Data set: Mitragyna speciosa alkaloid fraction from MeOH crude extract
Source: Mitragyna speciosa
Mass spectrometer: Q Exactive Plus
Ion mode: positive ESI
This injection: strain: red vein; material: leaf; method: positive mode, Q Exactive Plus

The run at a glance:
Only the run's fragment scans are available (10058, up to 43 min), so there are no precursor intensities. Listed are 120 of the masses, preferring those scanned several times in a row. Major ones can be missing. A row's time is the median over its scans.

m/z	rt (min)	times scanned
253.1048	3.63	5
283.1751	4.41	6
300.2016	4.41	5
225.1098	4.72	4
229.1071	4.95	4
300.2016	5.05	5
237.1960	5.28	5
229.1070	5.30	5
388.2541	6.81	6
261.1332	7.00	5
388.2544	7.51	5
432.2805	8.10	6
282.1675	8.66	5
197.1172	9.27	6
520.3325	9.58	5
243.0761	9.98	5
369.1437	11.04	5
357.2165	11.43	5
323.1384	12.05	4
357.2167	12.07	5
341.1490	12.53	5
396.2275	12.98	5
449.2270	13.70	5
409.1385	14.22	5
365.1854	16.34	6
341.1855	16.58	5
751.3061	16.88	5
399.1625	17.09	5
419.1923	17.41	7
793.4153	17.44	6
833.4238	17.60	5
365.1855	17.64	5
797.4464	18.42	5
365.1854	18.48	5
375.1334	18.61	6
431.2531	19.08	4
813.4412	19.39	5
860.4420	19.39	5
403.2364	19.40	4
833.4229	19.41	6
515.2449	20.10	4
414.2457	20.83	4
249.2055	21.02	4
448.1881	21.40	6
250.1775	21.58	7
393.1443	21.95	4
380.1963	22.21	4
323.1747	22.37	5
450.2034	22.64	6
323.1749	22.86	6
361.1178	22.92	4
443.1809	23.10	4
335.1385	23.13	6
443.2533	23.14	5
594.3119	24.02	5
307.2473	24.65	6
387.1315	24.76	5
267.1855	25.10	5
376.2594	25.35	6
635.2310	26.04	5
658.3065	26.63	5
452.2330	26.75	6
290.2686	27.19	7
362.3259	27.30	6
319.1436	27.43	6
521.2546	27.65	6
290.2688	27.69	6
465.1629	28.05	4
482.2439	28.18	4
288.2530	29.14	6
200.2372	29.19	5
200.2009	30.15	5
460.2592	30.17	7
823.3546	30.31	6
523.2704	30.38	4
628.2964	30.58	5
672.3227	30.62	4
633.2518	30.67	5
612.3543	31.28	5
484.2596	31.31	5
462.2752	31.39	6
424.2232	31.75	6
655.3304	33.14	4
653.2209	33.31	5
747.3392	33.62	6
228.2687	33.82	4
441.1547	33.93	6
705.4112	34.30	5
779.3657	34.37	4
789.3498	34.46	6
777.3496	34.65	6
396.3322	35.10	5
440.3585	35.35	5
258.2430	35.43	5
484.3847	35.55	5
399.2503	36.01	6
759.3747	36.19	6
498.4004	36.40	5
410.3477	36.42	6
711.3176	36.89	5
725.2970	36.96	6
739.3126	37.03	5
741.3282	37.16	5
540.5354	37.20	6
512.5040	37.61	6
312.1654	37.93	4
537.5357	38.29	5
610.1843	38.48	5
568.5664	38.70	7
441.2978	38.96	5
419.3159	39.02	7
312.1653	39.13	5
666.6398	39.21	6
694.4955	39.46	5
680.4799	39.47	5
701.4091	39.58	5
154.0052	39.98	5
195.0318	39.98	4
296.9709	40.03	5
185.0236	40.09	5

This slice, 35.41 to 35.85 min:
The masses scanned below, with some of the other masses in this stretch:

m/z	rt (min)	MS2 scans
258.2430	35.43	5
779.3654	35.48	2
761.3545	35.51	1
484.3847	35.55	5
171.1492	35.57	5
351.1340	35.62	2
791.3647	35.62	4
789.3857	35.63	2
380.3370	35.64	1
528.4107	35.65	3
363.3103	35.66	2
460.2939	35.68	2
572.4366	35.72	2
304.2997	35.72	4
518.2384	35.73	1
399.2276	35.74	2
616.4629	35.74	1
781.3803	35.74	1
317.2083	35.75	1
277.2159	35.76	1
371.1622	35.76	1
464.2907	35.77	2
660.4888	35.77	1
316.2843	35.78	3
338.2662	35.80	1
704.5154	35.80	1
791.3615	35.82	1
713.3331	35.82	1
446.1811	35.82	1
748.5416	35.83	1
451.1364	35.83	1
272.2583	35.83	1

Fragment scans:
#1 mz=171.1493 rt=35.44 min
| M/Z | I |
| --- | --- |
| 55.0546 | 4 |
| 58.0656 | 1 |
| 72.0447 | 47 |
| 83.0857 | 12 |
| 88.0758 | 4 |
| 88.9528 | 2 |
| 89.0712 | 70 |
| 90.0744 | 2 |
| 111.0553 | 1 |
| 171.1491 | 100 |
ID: Ion C9H19N2O+, likely [M+H]+ of C9H18N2O; structure open. (p = 0.89).
Peak formulas, by exact mass:
m/z 55.0546 C4H7+
m/z 72.0447 C3H6NO+
m/z 83.0857 C6H11+
m/z 88.0758 C4H10NO+
m/z 89.0712 C3H9N2O+
m/z 171.1491 precursor
Chance of each structure for C9H18N2O [M+H]+:
3-Cyclohexyl-1,1-dimethylurea, CN(C)C(=O)NC1CCCCC1 (0.14)
something else (0.86)

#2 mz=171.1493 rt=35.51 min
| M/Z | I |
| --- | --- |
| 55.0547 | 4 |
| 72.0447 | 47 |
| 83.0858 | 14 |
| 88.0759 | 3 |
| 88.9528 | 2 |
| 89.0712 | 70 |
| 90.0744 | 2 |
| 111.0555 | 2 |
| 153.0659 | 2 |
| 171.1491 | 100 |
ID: Ion C9H19N2O+, likely [M+H]+ of C9H18N2O; structure open. (p = 0.89).
Peak formulas, by exact mass:
m/z 55.0547 C4H7+
m/z 72.0447 C3H6NO+
m/z 83.0858 C6H11+
m/z 89.0712 C3H9N2O+
m/z 171.1491 precursor
Chance of each structure for C9H18N2O [M+H]+:
3-Cyclohexyl-1,1-dimethylurea, CN(C)C(=O)NC1CCCCC1 (0.14)
something else (0.86)

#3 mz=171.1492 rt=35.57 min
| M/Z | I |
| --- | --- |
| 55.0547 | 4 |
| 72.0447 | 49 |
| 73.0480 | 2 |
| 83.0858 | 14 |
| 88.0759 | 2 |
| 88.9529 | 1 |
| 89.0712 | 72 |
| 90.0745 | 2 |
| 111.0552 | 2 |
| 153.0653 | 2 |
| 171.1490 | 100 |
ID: Ion C9H19N2O+, likely [M+H]+ of C9H18N2O; structure open. (p = 0.90).
Peak formulas, by exact mass:
m/z 55.0547 C4H7+
m/z 72.0447 C3H6NO+
m/z 83.0858 C6H11+
m/z 89.0712 C3H9N2O+
m/z 171.1490 precursor
Chance of each structure for C9H18N2O [M+H]+:
3-Cyclohexyl-1,1-dimethylurea, CN(C)C(=O)NC1CCCCC1 (0.14)
something else (0.86)

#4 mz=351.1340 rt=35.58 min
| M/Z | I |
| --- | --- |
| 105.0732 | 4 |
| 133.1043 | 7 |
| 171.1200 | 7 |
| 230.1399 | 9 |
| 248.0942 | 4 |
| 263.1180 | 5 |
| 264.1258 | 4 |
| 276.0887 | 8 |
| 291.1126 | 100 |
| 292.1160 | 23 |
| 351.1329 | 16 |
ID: Ion C20H19N2O4+, likely [M+H]+ of C20H18N2O4; structure open. (p = 0.80).
Peak formulas, by exact mass:
m/z 263.1180 C17H15N2O+
m/z 291.1126 C18H15N2O2+
m/z 351.1329 precursor

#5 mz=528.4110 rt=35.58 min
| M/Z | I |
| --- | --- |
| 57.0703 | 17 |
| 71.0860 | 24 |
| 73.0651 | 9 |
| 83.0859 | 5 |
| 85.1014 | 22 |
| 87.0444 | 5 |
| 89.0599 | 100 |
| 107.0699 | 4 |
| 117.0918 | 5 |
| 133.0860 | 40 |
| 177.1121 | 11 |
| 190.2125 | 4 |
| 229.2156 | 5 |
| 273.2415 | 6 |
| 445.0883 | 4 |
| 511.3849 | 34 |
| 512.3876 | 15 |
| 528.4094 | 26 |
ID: [M+NH4]+ of C26H54O9; probably CCCCCCCCCCOCCOCCOCCOCCOCCOCCOCCOCCO or a near isomer. (p = 0.70). Likely class: Organooxygen compounds.
Peak formulas, by exact mass:
m/z 57.0703 C4H9+
m/z 71.0860 C5H11+
m/z 73.0651 C4H9O+
m/z 83.0859 C6H11+
m/z 85.1014 C6H13+
m/z 87.0444 C4H7O2+
m/z 89.0599 C4H9O2+
m/z 107.0699 C4H11O3+
m/z 117.0918 C6H13O2+
m/z 133.0860 C6H13O3+
m/z 177.1121 C8H17O4+
m/z 229.2156 C14H29O2+
m/z 273.2415 C16H33O3+
m/z 511.3849 C26H55O9+
m/z 528.4094 precursor

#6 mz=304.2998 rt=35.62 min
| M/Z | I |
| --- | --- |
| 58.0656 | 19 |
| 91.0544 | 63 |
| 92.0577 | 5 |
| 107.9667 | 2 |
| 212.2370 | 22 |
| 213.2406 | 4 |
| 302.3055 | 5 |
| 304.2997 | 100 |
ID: [M]+ of C21H38N: Benzododecinium, CCCCCCCCCCCC[N+](C)(C)Cc1ccccc1, or an isomer much like it. (p = 0.96).
Peak formulas, by exact mass:
m/z 58.0656 C3H8N+
m/z 91.0544 C7H7+
m/z 212.2370 C14H30N+
m/z 304.2997 precursor

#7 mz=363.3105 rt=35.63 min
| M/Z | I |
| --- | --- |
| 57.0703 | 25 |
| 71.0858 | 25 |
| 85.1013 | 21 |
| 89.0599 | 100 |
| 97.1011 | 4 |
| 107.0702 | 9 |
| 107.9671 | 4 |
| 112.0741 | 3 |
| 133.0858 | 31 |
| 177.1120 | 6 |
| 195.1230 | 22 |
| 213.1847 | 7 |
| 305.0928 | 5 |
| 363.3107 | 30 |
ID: Tentative: 3,6,9,12-Tetraoxatetracosan-1-ol (C20H42O5, [M+H]+), CCCCCCCCCCCCOCCOCCOCCOCCO, or a close isomer. Chain, branch and double-bond positions are not determined.
Peak formulas, by exact mass:
m/z 57.0703 C4H9+
m/z 71.0858 C5H11+
m/z 85.1013 C6H13+
m/z 97.1011 C7H13+
m/z 107.0702 C4H11O3+
m/z 195.1230 C8H19O5+
m/z 363.3107 precursor

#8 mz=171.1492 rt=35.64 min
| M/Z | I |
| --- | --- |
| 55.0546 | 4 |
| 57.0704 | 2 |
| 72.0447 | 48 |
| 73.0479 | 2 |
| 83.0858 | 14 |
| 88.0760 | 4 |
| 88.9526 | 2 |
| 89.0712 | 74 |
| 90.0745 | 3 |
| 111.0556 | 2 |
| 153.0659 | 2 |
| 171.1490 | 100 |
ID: Ion C9H19N2O+, likely [M+H]+ of C9H18N2O; structure open. (p = 0.89).
Peak formulas, by exact mass:
m/z 55.0546 C4H7+
m/z 72.0447 C3H6NO+
m/z 83.0858 C6H11+
m/z 88.0760 C4H10NO+
m/z 89.0712 C3H9N2O+
m/z 171.1490 precursor
Chance of each structure for C9H18N2O [M+H]+:
3-Cyclohexyl-1,1-dimethylurea, CN(C)C(=O)NC1CCCCC1 (0.14)
something else (0.86)

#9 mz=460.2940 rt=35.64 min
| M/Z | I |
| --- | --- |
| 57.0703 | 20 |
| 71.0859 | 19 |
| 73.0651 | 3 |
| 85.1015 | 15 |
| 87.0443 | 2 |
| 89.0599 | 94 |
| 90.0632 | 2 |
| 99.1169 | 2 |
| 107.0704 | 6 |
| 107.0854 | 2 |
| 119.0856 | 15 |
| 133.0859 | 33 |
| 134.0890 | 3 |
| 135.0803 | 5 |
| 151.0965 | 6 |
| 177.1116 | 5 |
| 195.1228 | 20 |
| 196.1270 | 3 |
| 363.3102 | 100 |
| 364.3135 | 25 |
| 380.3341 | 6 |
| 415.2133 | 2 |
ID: [M+NH4]+ of C20H42O8S; a weak lead is CCCCCCCCCCCCOCCOCCOCCOCCOS(=O)(=O)O or something close to it. (p = 0.55).
Peak formulas, by exact mass:
m/z 57.0703 C4H9+
m/z 71.0859 C5H11+
m/z 85.1015 C6H13+
m/z 89.0599 C4H9O2+
m/z 107.0704 C4H11O3+
m/z 119.0856 C9H11+
m/z 133.0859 C6H13O3+
m/z 135.0803 C9H11O+
m/z 151.0965 C6H15O4+
m/z 177.1116 C8H17O4+
m/z 195.1228 C8H19O5+
m/z 363.3102 C20H43O5+

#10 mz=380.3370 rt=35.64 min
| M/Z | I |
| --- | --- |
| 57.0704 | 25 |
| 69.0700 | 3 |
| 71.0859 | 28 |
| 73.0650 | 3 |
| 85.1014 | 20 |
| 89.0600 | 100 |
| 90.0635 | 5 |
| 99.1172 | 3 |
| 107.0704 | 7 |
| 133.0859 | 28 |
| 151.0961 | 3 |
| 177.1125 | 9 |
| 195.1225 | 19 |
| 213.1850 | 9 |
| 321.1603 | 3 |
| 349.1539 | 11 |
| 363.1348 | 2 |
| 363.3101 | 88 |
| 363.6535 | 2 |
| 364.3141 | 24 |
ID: Comes out with scan 7, and together they fit one molecule, C20H42O5, as [M+H]+ there and [M+NH4]+ here. [M+NH4]+ of C20H42O5: 3,6,9,12-Tetraoxatetracosan-1-ol, CCCCCCCCCCCCOCCOCCOCCOCCO, or an isomer much like it. (p = 0.96).
Peak formulas, by exact mass:
m/z 57.0704 C4H9+
m/z 71.0859 C5H11+
m/z 85.1014 C6H13+
m/z 107.0704 C4H11O3+
m/z 195.1225 C8H19O5+
m/z 363.3101 C20H43O5+
Chance of each structure for C20H42O5 [M+NH4]+:
3,6,9,12-Tetraoxatetracosan-1-ol, CCCCCCCCCCCCOCCOCCOCCOCCO (0.38)
2-[2-[2-[2-(9-methylundecoxy)ethoxy]ethoxy]ethoxy]ethanol, CCC(C)CCCCCCCCOCCOCCOCCOCCO (0.03)
2-[2-[2-[2-(10-methylundecoxy)ethoxy]ethoxy]ethoxy]ethanol, CC(C)CCCCCCCCCOCCOCCOCCOCCO (0.03)
something else (0.56)

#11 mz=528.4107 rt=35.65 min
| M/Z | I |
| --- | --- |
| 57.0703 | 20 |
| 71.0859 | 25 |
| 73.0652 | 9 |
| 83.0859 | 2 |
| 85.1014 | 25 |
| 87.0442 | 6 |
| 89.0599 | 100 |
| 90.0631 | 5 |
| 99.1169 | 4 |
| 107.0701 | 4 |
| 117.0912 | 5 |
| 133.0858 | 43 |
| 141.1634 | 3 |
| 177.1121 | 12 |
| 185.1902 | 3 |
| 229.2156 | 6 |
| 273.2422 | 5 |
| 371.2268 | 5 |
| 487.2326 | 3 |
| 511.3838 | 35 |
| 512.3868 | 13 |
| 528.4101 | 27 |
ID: [M+NH4]+ of C26H54O9; probably CCCCCCCCCCOCCOCCOCCOCCOCCOCCOCCOCCO or a near isomer. (p = 0.70). Likely class: Organooxygen compounds.
Peak formulas, by exact mass:
m/z 57.0703 C4H9+
m/z 71.0859 C5H11+
m/z 73.0652 C4H9O+
m/z 85.1014 C6H13+
m/z 87.0442 C4H7O2+
m/z 89.0599 C4H9O2+
m/z 117.0912 C6H13O2+
m/z 133.0858 C6H13O3+
m/z 177.1121 C8H17O4+
m/z 229.2156 C14H29O2+
m/z 273.2422 C16H33O3+
m/z 371.2268 C16H35O9+
m/z 511.3838 C26H55O9+
m/z 528.4101 precursor

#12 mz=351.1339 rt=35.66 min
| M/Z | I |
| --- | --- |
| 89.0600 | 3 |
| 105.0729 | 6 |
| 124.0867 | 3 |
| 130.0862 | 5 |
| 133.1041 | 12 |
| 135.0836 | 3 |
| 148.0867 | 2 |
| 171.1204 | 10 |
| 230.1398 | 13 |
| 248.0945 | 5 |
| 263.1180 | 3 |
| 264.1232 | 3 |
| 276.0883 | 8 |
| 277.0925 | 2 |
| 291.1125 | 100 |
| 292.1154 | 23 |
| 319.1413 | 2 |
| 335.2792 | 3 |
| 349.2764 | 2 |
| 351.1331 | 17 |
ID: Ion C20H19N2O4+, likely [M+H]+ of C20H18N2O4; structure open. (p = 0.79).
Peak formulas, by exact mass:
m/z 130.0862 C6H12NO2+
m/z 291.1125 C18H15N2O2+
m/z 351.1331 precursor

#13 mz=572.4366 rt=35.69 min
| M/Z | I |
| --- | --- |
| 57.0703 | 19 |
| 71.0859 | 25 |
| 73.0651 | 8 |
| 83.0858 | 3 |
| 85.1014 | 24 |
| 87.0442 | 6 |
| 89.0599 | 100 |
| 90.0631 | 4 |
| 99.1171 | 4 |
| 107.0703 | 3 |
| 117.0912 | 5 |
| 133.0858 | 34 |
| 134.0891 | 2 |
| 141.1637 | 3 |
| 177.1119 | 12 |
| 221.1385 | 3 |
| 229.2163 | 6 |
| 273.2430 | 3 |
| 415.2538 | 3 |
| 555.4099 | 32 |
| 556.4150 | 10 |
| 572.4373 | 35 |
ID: [M+NH4]+ of C28H58O10; a weak lead is CCCCCCCCCCOCCOCCOCCOCCOCCOCCOCCOCCOCCO or something close to it. (p = 0.53). Likely class: Organooxygen compounds.
Peak formulas, by exact mass:
m/z 57.0703 C4H9+
m/z 71.0859 C5H11+
m/z 73.0651 C4H9O+
m/z 85.1014 C6H13+
m/z 87.0442 C4H7O2+
m/z 89.0599 C4H9O2+
m/z 117.0912 C6H13O2+
m/z 133.0858 C6H13O3+
m/z 177.1119 C8H17O4+
m/z 229.2163 C14H29O2+
m/z 555.4099 C28H59O10+
m/z 572.4373 precursor

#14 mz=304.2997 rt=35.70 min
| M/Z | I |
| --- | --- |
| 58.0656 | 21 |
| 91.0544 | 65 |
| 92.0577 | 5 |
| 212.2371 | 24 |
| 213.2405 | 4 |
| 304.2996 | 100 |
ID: [M]+ of C21H38N: Benzododecinium, CCCCCCCCCCCC[N+](C)(C)Cc1ccccc1, or an isomer much like it. (p = 0.97). Likely class: Benzene and substituted derivatives.
Peak formulas, by exact mass:
m/z 58.0656 C3H8N+
m/z 91.0544 C7H7+
m/z 212.2371 C14H30N+
m/z 304.2996 precursor

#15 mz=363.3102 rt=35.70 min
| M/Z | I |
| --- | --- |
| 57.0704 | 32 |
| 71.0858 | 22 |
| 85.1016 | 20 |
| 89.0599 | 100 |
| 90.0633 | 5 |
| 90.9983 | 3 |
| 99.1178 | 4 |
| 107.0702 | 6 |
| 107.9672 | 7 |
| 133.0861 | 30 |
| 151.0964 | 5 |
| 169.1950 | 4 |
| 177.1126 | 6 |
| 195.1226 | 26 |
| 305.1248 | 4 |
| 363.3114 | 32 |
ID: Appears at about the same time as scan 10, and together they fit one molecule, C20H42O5, as [M+NH4]+ there and [M+H]+ here. Tentative: 3,6,9,12-Tetraoxatetracosan-1-ol (C20H42O5, [M+H]+), CCCCCCCCCCCCOCCOCCOCCOCCO, or a close isomer. Branching and double-bond position are not determined by this spectrum.
Peak formulas, by exact mass:
m/z 57.0704 C4H9+
m/z 71.0858 C5H11+
m/z 85.1016 C6H13+
m/z 99.1178 C7H15+
m/z 107.0702 C4H11O3+
m/z 151.0964 C6H15O4+
m/z 169.1950 C12H25+
m/z 195.1226 C8H19O5+
m/z 363.3114 precursor

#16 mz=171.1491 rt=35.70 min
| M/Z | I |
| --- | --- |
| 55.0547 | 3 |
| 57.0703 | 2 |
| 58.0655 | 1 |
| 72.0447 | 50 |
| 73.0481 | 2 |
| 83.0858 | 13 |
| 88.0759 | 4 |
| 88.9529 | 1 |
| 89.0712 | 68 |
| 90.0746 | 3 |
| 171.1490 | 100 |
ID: Ion C9H19N2O+, likely [M+H]+ of C9H18N2O; structure open. (p = 0.89).
Peak formulas, by exact mass:
m/z 55.0547 C4H7+
m/z 72.0447 C3H6NO+
m/z 83.0858 C6H11+
m/z 88.0759 C4H10NO+
m/z 89.0712 C3H9N2O+
m/z 171.1490 precursor
Chance of each structure for C9H18N2O [M+H]+:
3-Cyclohexyl-1,1-dimethylurea, CN(C)C(=O)NC1CCCCC1 (0.14)
something else (0.86)

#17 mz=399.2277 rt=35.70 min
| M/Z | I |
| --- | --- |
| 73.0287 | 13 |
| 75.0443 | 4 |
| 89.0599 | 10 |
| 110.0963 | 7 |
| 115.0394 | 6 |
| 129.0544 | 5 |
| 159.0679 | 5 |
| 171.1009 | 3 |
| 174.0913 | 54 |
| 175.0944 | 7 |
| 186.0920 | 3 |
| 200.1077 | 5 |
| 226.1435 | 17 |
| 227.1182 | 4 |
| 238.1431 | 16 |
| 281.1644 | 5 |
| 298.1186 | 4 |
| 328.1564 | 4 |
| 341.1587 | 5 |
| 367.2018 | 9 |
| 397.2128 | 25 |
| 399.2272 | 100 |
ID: [M+H]+ of C23H30N2O4: Mitragynine, CCC1CN2CCc3c([nH]c4cccc(OC)c34)C2CC1C(=COC)C(=O)OC, or an isomer much like it. (p = 0.93). Likely class: Corynanthean-type alkaloids.
Peak formulas, by exact mass:
m/z 73.0287 C3H5O2+
m/z 75.0443 C3H7O2+
m/z 110.0963 C7H12N+
m/z 115.0394 C5H7O3+
m/z 129.0544 C6H9O3+
m/z 159.0679 C10H9NO+•
m/z 171.1009 C9H15O3+
m/z 174.0913 C11H12NO+
m/z 186.0920 C12H12NO+
m/z 200.1077 C13H14NO+
m/z 226.1435 C12H20NO3+
m/z 227.1182 C14H15N2O+
m/z 238.1431 C13H20NO3+
m/z 281.1644 C18H21N2O+
m/z 367.2018 C22H27N2O3+
m/z 399.2272 precursor
Chance of each structure for C23H30N2O4 [M+H]+:
Mitragynine, CCC1CN2CCc3c([nH]c4cccc(OC)c34)C2CC1C(=COC)C(=O)OC (0.43)
something else (0.57)

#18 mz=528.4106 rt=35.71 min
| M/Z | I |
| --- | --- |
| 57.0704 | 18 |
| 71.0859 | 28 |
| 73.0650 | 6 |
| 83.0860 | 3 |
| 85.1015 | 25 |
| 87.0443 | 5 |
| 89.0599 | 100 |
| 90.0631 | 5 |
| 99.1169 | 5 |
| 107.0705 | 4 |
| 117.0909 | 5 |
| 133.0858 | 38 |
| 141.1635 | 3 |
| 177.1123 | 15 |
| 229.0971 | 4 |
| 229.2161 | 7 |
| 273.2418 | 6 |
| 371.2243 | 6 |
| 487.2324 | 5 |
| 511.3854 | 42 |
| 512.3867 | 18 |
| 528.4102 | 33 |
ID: [M+NH4]+ of C26H54O9; probably CCCCCCCCCCOCCOCCOCCOCCOCCOCCOCCOCCO or a near isomer. (p = 0.70).
Peak formulas, by exact mass:
m/z 57.0704 C4H9+
m/z 71.0859 C5H11+
m/z 73.0650 C4H9O+
m/z 85.1015 C6H13+
m/z 87.0443 C4H7O2+
m/z 89.0599 C4H9O2+
m/z 99.1169 C7H15+
m/z 107.0705 C4H11O3+
m/z 117.0909 C6H13O2+
m/z 133.0858 C6H13O3+
m/z 177.1123 C8H17O4+
m/z 229.2161 C14H29O2+
m/z 273.2418 C16H33O3+
m/z 511.3854 C26H55O9+
m/z 528.4102 precursor

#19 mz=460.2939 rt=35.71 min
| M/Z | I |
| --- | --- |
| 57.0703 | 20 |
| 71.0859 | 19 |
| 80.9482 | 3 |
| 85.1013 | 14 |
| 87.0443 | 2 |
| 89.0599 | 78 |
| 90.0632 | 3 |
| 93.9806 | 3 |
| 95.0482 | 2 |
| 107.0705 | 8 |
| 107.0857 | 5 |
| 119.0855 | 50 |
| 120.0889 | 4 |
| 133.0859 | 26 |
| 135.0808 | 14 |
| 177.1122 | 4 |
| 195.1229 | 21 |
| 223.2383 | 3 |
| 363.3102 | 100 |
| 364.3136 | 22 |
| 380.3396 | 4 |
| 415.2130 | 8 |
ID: Ion C20H46NO8S+, likely [M+NH4]+ of C20H42O8S; structure open. A better scan would help confirm this. (p = 0.82).
Peak formulas, by exact mass:
m/z 57.0703 C4H9+
m/z 71.0859 C5H11+
m/z 85.1013 C6H13+
m/z 89.0599 C4H9O2+
m/z 107.0705 C4H11O3+
m/z 107.0857 C8H11+
m/z 119.0855 C9H11+
m/z 133.0859 C6H13O3+
m/z 135.0808 C9H11O+
m/z 195.1229 C8H19O5+
m/z 363.3102 C20H43O5+
Chance of each structure for C20H42O8S [M+NH4]+:
CCCCCCCCCCCCOCCOCCOCCOCCOS(=O)(=O)O (0.44)
something else (0.56)

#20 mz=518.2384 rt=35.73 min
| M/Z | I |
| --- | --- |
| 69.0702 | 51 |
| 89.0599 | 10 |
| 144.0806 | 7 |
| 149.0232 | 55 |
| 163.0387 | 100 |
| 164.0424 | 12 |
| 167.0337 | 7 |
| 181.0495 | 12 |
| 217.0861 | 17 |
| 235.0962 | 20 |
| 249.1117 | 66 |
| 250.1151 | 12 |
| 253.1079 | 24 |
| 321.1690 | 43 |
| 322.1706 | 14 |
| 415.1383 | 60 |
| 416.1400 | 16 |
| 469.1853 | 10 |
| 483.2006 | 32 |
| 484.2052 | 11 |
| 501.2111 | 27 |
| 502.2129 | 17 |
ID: Ion formula probably C27H36NO9+. (p = 0.78).
Peak formulas, by exact mass:
m/z 69.0702 C5H9+
m/z 89.0599 C4H9O2+
m/z 144.0806 C10H10N+
m/z 149.0232 C8H5O3+
m/z 163.0387 C9H7O3+
m/z 167.0337 C8H7O4+
m/z 181.0495 C9H9O4+
m/z 217.0861 C13H13O3+
m/z 235.0962 C13H15O4+
m/z 249.1117 C14H17O4+
m/z 253.1079 C13H17O5+
m/z 321.1690 C18H25O5+
m/z 415.1383 C22H23O8+
m/z 469.1853 C26H29O8+
m/z 483.2006 C27H31O8+
m/z 501.2111 C27H33O9+

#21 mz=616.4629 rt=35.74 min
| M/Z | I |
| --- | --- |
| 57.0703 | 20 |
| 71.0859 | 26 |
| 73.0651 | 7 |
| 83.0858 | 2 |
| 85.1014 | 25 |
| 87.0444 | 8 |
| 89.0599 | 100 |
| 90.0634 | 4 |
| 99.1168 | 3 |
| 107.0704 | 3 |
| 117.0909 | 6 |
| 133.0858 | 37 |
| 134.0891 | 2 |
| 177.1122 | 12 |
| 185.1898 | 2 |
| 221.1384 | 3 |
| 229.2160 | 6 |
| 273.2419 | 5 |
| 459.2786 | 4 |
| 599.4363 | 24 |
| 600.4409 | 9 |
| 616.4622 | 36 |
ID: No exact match. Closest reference: Polidocanol, CCCCCCCCCCCCOCCOCCOCCOCCOCCOCCOCCOCCOCCO ([M+NH4]+ 600.4681), shifted by +15.9949 (+O). So [M+NH4]+ of C30H62O11. Suggests an extra oxygen (hydroxylated or oxidized form). Treat the relationship as a lead only.
Peak formulas, by exact mass:
m/z 57.0703 C4H9+
m/z 71.0859 C5H11+
m/z 73.0651 C4H9O+
m/z 83.0858 C6H11+
m/z 85.1014 C6H13+
m/z 87.0444 C4H7O2+
m/z 89.0599 C4H9O2+
m/z 99.1168 C7H15+
m/z 107.0704 C4H11O3+
m/z 117.0909 C6H13O2+
m/z 133.0858 C6H13O3+
m/z 177.1122 C8H17O4+
m/z 185.1898 C12H25O+
m/z 221.1384 C10H21O5+
m/z 229.2160 C14H29O2+
m/z 273.2419 C16H33O3+
m/z 599.4363 C30H63O11+
m/z 616.4622 precursor

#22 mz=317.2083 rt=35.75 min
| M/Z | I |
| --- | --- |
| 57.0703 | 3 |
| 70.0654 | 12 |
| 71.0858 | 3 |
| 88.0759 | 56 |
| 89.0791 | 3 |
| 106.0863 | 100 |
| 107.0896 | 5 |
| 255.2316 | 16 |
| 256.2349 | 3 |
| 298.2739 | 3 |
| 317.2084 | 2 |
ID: Tentative formulas, best first: C15H29N2O5+, score 0.15. Fragments with one fitting formula: 106.0863 C4H12NO2+, 88.0759 C4H10NO+, 70.0654 C4H8N+.

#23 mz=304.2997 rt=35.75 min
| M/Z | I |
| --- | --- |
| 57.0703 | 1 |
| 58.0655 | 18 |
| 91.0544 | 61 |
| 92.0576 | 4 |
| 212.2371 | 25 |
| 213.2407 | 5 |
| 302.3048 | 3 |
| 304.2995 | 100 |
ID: [M]+ of C21H38N: Benzododecinium, CCCCCCCCCCCC[N+](C)(C)Cc1ccccc1, or an isomer much like it. (p = 0.96). Likely class: Benzene and substituted derivatives.
Peak formulas, by exact mass:
m/z 58.0655 C3H8N+
m/z 91.0544 C7H7+
m/z 212.2371 C14H30N+
m/z 304.2995 precursor

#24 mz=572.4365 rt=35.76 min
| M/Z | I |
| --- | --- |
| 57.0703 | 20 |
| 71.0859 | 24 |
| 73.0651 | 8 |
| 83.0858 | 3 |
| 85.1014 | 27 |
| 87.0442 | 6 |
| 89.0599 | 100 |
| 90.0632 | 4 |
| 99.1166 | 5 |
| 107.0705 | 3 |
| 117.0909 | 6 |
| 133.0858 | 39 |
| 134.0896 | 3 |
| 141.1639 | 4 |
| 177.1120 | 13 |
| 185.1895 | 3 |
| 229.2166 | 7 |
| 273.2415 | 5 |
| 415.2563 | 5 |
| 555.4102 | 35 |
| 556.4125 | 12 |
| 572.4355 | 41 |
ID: [M+NH4]+ of C28H58O10; a weak lead is CCCCCCCCCCOCCOCCOCCOCCOCCOCCOCCOCCOCCO or something close to it. (p = 0.52). Likely class: Organooxygen compounds.
Peak formulas, by exact mass:
m/z 57.0703 C4H9+
m/z 71.0859 C5H11+
m/z 73.0651 C4H9O+
m/z 85.1014 C6H13+
m/z 87.0442 C4H7O2+
m/z 89.0599 C4H9O2+
m/z 99.1166 C7H15+
m/z 117.0909 C6H13O2+
m/z 133.0858 C6H13O3+
m/z 177.1120 C8H17O4+
m/z 229.2166 C14H29O2+
m/z 273.2415 C16H33O3+
m/z 415.2563 C18H39O10+
m/z 555.4102 C28H59O10+
m/z 572.4355 precursor

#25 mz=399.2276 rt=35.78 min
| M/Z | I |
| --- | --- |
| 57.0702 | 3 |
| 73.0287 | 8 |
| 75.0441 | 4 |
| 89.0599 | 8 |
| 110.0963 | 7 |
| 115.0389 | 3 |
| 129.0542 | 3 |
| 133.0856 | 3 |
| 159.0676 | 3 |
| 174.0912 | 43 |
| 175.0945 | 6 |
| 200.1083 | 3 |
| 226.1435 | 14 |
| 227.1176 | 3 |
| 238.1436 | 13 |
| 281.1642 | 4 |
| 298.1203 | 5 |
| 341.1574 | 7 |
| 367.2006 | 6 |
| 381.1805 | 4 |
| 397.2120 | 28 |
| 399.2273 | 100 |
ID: [M+H]+ of C23H30N2O4: Mitragynine, CCC1CN2CCc3c([nH]c4cccc(OC)c34)C2CC1C(=COC)C(=O)OC, or an isomer much like it. (p = 0.93). Likely class: Corynanthean-type alkaloids.
Peak formulas, by exact mass:
m/z 57.0702 C4H9+
m/z 73.0287 C3H5O2+
m/z 75.0441 C3H7O2+
m/z 110.0963 C7H12N+
m/z 115.0389 C5H7O3+
m/z 129.0542 C6H9O3+
m/z 174.0912 C11H12NO+
m/z 200.1083 C13H14NO+
m/z 226.1435 C12H20NO3+
m/z 227.1176 C14H15N2O+
m/z 238.1436 C13H20NO3+
m/z 281.1642 C18H21N2O+
m/z 298.1203 C18H18O4+•
m/z 367.2006 C22H27N2O3+
m/z 399.2273 precursor
Chance of each structure for C23H30N2O4 [M+H]+:
Mitragynine, CCC1CN2CCc3c([nH]c4cccc(OC)c34)C2CC1C(=COC)C(=O)OC (0.43)
something else (0.57)

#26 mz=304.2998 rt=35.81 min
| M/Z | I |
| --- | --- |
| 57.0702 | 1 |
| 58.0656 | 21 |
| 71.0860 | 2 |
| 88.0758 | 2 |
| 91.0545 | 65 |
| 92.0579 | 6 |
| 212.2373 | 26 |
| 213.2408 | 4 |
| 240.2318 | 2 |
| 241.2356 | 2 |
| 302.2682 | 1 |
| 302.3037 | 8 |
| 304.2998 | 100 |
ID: [M]+ of C21H38N: Benzododecinium, CCCCCCCCCCCC[N+](C)(C)Cc1ccccc1, or an isomer much like it. (p = 0.95). Likely class: Benzene and substituted derivatives.
Peak formulas, by exact mass:
m/z 58.0656 C3H8N+
m/z 91.0545 C7H7+
m/z 212.2373 C14H30N+
m/z 304.2998 precursor

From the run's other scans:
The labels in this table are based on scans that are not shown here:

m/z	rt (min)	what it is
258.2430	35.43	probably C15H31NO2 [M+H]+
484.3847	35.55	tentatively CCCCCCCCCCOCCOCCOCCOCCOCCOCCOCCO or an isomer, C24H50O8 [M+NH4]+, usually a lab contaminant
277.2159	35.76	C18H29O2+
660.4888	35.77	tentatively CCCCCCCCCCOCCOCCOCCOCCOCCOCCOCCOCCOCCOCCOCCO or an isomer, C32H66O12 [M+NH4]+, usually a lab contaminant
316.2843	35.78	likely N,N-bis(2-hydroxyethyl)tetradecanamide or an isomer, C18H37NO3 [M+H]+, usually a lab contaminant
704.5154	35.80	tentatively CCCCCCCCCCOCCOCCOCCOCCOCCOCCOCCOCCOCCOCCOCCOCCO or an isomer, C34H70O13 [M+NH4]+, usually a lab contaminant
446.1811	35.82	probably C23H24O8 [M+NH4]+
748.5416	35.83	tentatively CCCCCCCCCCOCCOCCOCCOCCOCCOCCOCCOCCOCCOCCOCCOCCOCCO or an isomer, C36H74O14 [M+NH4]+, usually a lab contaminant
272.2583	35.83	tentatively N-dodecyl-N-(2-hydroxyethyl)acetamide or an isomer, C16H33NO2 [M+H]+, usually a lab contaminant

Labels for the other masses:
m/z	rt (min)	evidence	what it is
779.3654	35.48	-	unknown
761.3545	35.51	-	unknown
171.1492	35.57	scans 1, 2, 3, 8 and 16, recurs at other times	probably C9H18N2O [M+H]+ (perhaps background, or a peak's tail)
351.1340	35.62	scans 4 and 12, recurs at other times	probably C20H18N2O4 [M+H]+ (perhaps background, or a peak's tail)
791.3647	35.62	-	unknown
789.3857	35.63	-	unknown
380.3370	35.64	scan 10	3,6,9,12-Tetraoxatetracosan-1-ol or an isomer, C20H42O5 [M+NH4]+, usually a lab contaminant
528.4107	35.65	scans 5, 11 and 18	likely CCCCCCCCCCOCCOCCOCCOCCOCCOCCOCCOCCO or an isomer, C26H54O9 [M+NH4]+, usually a lab contaminant
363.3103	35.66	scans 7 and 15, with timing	probably [M+H]+ of the molecule that gives 380.3370 (3,6,9,12-Tetraoxatetracosan-1-ol or an isomer), usually a lab contaminant
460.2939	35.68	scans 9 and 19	tentatively CCCCCCCCCCCCOCCOCCOCCOCCOS(=O)(=O)O or an isomer, C20H42O8S [M+NH4]+, usually a lab contaminant
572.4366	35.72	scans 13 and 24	tentatively CCCCCCCCCCOCCOCCOCCOCCOCCOCCOCCOCCOCCO or an isomer, C28H58O10 [M+NH4]+, usually a lab contaminant
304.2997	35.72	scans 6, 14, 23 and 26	Benzododecinium or an isomer, C21H38N [M]+, usually a lab contaminant
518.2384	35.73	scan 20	tentatively C27H36NO9+
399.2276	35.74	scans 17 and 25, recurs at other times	Mitragynine or an isomer, C23H30N2O4 [M+H]+ (perhaps background, or a peak's tail)
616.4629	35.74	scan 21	probably C30H62O11 [M+NH4]+
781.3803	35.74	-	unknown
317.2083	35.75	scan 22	unknown
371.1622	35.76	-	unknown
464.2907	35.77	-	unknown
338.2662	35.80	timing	probably [M+Na]+ of the molecule that gives 316.2843 (likely N,N-bis(2-hydroxyethyl)tetradecanamide or an isomer), usually a lab contaminant
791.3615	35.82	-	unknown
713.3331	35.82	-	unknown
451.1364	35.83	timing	probably [M+Na]+ of the molecule that gives 446.1811 (C23H24O8)

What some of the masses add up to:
- At 35.64 min, 2 masses probably come from one molecule, 3,6,9,12-Tetraoxatetracosan-1-ol or an isomer (C20H42O5), usually a lab contaminant: 380.3370 [M+NH4]+ and 363.3103 [M+H]+.
- At 35.78 min, 2 masses probably come from one molecule, likely N,N-bis(2-hydroxyethyl)tetradecanamide or an isomer (C18H37NO3), usually a lab contaminant: 316.2843 [M+H]+ and 338.2662 [M+Na]+.
- At 35.82 min, 2 masses probably come from one molecule, C23H24O8: 446.1811 [M+NH4]+ and 451.1364 [M+Na]+.